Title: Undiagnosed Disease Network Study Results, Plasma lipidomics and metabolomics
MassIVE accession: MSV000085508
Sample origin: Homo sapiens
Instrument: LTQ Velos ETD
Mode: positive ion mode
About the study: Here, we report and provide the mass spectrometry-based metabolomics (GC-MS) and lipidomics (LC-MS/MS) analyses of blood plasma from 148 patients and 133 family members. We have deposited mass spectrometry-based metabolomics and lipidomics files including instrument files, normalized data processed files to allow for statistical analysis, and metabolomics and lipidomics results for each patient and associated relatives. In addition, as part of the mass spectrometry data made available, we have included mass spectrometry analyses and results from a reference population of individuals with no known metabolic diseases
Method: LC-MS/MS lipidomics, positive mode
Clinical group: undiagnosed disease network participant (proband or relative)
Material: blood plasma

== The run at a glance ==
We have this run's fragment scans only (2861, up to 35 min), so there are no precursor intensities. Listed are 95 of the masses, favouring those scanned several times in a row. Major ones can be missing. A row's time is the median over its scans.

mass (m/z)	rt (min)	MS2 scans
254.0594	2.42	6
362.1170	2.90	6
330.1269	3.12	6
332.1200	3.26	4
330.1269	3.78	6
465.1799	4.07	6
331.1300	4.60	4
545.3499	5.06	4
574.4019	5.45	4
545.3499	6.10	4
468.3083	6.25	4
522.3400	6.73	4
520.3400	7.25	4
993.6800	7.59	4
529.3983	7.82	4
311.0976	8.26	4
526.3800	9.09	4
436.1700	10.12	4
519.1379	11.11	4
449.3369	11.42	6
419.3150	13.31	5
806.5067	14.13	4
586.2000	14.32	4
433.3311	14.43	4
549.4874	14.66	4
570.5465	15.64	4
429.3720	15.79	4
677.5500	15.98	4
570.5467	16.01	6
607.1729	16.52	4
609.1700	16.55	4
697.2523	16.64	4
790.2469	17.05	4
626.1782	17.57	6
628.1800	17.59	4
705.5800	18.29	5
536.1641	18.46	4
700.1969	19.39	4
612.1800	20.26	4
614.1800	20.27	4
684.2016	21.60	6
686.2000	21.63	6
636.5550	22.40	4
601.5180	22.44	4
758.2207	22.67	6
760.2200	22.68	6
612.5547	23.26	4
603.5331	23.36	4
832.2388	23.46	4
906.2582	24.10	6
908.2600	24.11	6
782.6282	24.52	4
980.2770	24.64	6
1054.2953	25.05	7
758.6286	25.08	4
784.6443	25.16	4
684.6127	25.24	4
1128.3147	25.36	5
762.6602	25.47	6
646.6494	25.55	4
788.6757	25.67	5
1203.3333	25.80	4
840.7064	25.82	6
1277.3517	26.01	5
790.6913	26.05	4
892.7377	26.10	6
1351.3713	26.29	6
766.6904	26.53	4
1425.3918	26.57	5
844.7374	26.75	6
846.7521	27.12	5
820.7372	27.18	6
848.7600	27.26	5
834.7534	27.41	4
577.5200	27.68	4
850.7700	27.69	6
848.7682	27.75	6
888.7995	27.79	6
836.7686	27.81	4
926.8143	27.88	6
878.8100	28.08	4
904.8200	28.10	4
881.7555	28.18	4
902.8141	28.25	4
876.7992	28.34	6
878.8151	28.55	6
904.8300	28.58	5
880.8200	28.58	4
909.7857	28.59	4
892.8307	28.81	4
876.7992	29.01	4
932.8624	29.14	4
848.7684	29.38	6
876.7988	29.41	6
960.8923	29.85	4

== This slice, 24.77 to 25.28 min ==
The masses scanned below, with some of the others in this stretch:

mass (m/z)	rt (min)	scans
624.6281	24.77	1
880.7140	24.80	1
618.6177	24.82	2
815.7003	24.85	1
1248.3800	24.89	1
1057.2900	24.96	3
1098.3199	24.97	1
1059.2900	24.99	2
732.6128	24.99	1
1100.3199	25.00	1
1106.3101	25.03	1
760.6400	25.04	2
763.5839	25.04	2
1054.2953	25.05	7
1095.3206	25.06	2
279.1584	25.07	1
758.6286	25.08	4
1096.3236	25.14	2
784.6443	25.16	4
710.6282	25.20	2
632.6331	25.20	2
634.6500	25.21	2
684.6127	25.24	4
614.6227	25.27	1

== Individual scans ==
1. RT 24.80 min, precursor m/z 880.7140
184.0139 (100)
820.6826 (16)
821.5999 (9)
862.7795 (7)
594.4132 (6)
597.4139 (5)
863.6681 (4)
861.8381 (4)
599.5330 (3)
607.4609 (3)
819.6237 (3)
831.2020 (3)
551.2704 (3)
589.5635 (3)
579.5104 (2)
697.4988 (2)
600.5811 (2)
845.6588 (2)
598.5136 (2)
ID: Tentatively the lipid PC 44:2 (C52H100NO8P, [M+H-H2O]+).

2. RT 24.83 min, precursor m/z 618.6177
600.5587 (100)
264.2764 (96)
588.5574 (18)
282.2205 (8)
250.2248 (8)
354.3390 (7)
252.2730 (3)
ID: Tentative composition C41H80NO2+. Much of the strong signal is not assigned to this ion.

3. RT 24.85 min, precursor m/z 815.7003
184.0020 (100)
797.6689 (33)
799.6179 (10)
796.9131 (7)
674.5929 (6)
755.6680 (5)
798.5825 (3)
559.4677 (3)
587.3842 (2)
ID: Tentative composition C47H96N2O6P+. This scan alone may not settle the call.

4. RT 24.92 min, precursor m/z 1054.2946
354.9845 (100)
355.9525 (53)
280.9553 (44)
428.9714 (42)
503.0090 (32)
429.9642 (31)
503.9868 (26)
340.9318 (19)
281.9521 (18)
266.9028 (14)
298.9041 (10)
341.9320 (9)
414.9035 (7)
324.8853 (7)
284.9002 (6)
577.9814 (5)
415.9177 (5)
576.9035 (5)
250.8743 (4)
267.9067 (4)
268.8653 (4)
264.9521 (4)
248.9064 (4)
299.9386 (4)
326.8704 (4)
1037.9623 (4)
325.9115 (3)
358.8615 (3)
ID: Likely siloxane background ion. This scan alone may not settle the call.

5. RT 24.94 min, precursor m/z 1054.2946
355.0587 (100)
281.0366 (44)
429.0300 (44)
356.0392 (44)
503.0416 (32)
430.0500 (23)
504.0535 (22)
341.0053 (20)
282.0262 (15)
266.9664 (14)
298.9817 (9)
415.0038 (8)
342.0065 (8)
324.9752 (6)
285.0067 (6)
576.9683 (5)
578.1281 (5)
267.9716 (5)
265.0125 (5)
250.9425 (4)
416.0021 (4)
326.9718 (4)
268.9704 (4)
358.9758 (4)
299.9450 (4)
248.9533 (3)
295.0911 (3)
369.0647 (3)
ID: Likely siloxane background ion. This scan alone may not settle the call.

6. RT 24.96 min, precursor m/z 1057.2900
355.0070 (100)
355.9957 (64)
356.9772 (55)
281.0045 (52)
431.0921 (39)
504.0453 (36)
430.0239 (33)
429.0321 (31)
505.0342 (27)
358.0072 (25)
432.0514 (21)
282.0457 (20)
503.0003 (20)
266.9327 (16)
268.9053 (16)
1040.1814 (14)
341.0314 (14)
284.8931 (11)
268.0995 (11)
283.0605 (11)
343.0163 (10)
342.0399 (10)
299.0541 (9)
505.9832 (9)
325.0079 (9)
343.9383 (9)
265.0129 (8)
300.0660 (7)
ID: Likely siloxane background ion. This scan alone may not settle the call.

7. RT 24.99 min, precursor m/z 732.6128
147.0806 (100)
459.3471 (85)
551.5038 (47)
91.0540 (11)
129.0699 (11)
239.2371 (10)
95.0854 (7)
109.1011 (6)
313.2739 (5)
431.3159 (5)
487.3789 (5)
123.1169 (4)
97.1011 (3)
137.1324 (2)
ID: C45H82NO6+; most likely C45H78O6 as [M+NH4]+. No structure assigned. Likely class: Glycerolipids.
Candidates for C45H78O6 [M+NH4]+, with the chance of each: 11% CCCCCCCCCCCCCCCC(=O)OCC(COC(=O)CCCc1ccccc1)OC(=O)CCCCCCCCCCCCCCC (in silico) | 8% CCCCCCCCCCCCCCCC(=O)OCC(COC(=O)CCCCCCCCCCCCCCC)OC(=O)CCCc1ccccc1 (in silico) | 81% not listed
Fragment ions: 91.0540 C7H7+ | 95.0854 C7H11+ | 109.1011 C8H13+ | 123.1169 C9H15+ | 129.0699 C10H9+ | 147.0806 C10H11O+ | 239.2371 C16H31O+ | 313.2739 C19H37O3+ | 431.3159 C27H43O4+ | 459.3471 C29H47O4+ | 487.3789 C31H51O4+ | 551.5038 C35H67O4+ loss of C10H15NO2

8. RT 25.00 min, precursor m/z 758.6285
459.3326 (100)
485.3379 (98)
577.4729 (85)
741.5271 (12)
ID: The ion is C47H84NO6+. Likely class: Glycerolipids. This scan alone may not settle the call.
Fragment ions: 459.3326 C28H45NO4+• | 577.4729 C35H63NO5+•

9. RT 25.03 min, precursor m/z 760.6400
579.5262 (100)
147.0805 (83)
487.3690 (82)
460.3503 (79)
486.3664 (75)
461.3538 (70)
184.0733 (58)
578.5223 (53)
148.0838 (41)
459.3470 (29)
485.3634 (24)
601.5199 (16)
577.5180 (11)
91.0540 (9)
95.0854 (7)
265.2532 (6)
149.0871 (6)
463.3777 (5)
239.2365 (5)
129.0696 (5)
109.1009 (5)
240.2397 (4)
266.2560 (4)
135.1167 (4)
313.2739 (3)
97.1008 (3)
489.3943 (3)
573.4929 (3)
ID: Lipid: TG 44:4 (C47H82O6, [M+NH4]+). Sum composition; the individual chains are not resolved.
Fragment ions: 91.0540 C7H7+ | 95.0854 C7H11+ | 109.1009 C8H13+ | 129.0696 C10H9+ | 147.0805 C10H11O+ | 239.2365 C16H31O+ | 265.2532 C18H33O+ | 459.3470 C29H47O4+ | 463.3777 C29H51O4+ | 577.5180 C37H69O4+ loss of C10H17NO2 | 601.5199 C39H69O4+ loss of C8H17NO2

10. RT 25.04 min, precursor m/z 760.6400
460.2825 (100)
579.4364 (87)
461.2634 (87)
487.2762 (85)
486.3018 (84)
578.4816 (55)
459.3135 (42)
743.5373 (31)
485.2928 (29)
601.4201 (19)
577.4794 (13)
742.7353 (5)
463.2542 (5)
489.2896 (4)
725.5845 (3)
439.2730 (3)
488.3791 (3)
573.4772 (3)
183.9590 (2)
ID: Tentative composition C47H86NO6+. This scan alone may not settle the call. Much of the strong signal is not assigned to this ion.

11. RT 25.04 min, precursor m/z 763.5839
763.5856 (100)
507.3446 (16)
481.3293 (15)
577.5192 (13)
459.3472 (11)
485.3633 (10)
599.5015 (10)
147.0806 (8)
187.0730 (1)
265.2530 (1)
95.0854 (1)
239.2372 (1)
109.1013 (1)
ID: C47H80NaO6+; most likely C47H80O6 as [M+Na]+. No structure assigned. Likely class: Glycerolipids. This ion alone may not settle the call.
Fragment ions: 95.0854 C7H11+ | 109.1013 C8H13+ | 147.0806 C10H11O+ | 187.0730 C10H12NaO2+ | 239.2372 C16H31O+ | 265.2530 C18H33O+ | 459.3472 C29H47O4+ | 485.3633 C31H49O4+ | 507.3446 C31H48NaO4+ | 763.5856 C47H80NaO6+ (precursor)

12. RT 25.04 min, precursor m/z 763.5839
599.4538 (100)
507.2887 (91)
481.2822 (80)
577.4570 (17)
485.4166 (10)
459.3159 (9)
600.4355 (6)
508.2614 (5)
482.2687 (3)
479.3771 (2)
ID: The ion is C47H80NaO6+. This ion alone may not settle the call. Much of the strong signal is not assigned to this ion.

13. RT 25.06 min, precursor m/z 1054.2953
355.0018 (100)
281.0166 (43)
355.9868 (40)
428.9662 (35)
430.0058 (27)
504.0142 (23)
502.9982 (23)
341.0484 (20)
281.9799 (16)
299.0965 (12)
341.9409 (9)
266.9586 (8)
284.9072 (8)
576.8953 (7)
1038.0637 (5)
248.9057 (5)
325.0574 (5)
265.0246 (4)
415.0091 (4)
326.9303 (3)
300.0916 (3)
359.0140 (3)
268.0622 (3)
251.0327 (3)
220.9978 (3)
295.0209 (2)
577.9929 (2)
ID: Likely siloxane background ion. This scan alone may not settle the call.

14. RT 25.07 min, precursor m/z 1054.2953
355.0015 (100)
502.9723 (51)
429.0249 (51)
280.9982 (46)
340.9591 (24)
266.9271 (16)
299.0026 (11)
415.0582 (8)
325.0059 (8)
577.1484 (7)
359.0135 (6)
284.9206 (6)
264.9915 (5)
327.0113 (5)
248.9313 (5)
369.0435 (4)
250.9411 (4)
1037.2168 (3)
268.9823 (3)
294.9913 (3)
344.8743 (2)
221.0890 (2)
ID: Likely siloxane background ion. This scan alone may not settle the call.

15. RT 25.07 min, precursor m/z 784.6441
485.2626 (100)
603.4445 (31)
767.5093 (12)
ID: The ion is C49H86NO6+. This scan alone may not settle the call. Much of the strong signal is not assigned to this ion.

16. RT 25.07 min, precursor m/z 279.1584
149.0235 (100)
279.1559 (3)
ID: C16H23O4+; most likely C16H22O4 as [M+H]+. No structure assigned. Likely class: Benzene and substituted derivatives.
Candidates for C16H22O4 [M+H]+, with the chance of each: 27% Dibutyl phthalate, CCCCOC(=O)c1ccccc1C(=O)OCCCC | 7% Diisobutyl phthalate, CC(C)COC(=O)c1ccccc1C(=O)OCC(C)C | 6% Octyl hydrogen phthalate, CCCCCCCCOC(=O)c1ccccc1C(=O)O | 60% not listed
Fragment ions: 149.0235 C8H5O3+ loss of C8H18O | 279.1559 C16H23O4+ (precursor)

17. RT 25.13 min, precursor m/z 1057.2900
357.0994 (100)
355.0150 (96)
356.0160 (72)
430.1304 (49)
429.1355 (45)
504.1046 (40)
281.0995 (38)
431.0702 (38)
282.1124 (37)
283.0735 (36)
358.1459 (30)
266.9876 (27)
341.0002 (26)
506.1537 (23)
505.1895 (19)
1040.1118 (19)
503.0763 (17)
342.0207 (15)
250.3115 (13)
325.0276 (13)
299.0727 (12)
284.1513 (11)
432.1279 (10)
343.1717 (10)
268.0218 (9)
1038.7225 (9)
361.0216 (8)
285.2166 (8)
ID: Likely siloxane background ion. This scan alone may not settle the call.

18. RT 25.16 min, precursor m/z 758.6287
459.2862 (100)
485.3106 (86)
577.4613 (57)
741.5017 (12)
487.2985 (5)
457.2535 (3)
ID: Comes out with scan 11, and together they fit one molecule, C47H80O6, as [M+Na]+ there and [M+NH4]+ here. So this ion is probably C47H84NO6+.

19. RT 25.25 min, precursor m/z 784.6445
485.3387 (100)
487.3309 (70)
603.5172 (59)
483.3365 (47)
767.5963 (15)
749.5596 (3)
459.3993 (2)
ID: The ion is C49H86NO6+. This scan alone may not settle the call.

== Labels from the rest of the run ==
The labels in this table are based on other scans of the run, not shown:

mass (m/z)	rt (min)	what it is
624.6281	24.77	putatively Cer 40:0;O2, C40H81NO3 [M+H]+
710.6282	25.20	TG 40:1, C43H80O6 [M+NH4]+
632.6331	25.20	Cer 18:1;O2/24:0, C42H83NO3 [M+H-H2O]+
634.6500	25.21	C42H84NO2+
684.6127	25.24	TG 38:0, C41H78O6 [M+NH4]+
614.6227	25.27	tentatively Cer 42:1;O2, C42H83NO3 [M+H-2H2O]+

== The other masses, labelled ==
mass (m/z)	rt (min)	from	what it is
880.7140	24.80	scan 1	tentatively PC 44:2, C52H100NO8P [M+H-H2O]+
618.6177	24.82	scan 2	tentatively C41H80NO2+ (the spectrum may be mixed)
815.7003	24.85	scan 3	tentatively C47H96N2O6P+
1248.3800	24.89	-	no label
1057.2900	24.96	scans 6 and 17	probably a siloxane background ion
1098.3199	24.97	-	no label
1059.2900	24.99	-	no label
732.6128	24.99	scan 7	probably C45H78O6 [M+NH4]+
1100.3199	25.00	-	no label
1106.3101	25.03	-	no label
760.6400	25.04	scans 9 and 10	TG 44:4, C47H82O6 [M+NH4]+
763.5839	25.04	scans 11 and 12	probably C47H80O6 [M+Na]+
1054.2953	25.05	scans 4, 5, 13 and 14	probably a siloxane background ion
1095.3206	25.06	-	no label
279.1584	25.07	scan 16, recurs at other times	probably C16H22O4 [M+H]+ (perhaps background, or a peak's tail)
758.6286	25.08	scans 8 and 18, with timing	probably [M+NH4]+ of the molecule that gives 763.5839 (C47H80O6)
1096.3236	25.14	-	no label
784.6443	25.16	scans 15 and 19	probably C49H86NO6+ (the spectrum may be mixed)

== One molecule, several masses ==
- At 25.04 min, 2 masses probably come from one molecule, C47H80O6: 763.5839 [M+Na]+ and 758.6286 [M+NH4]+.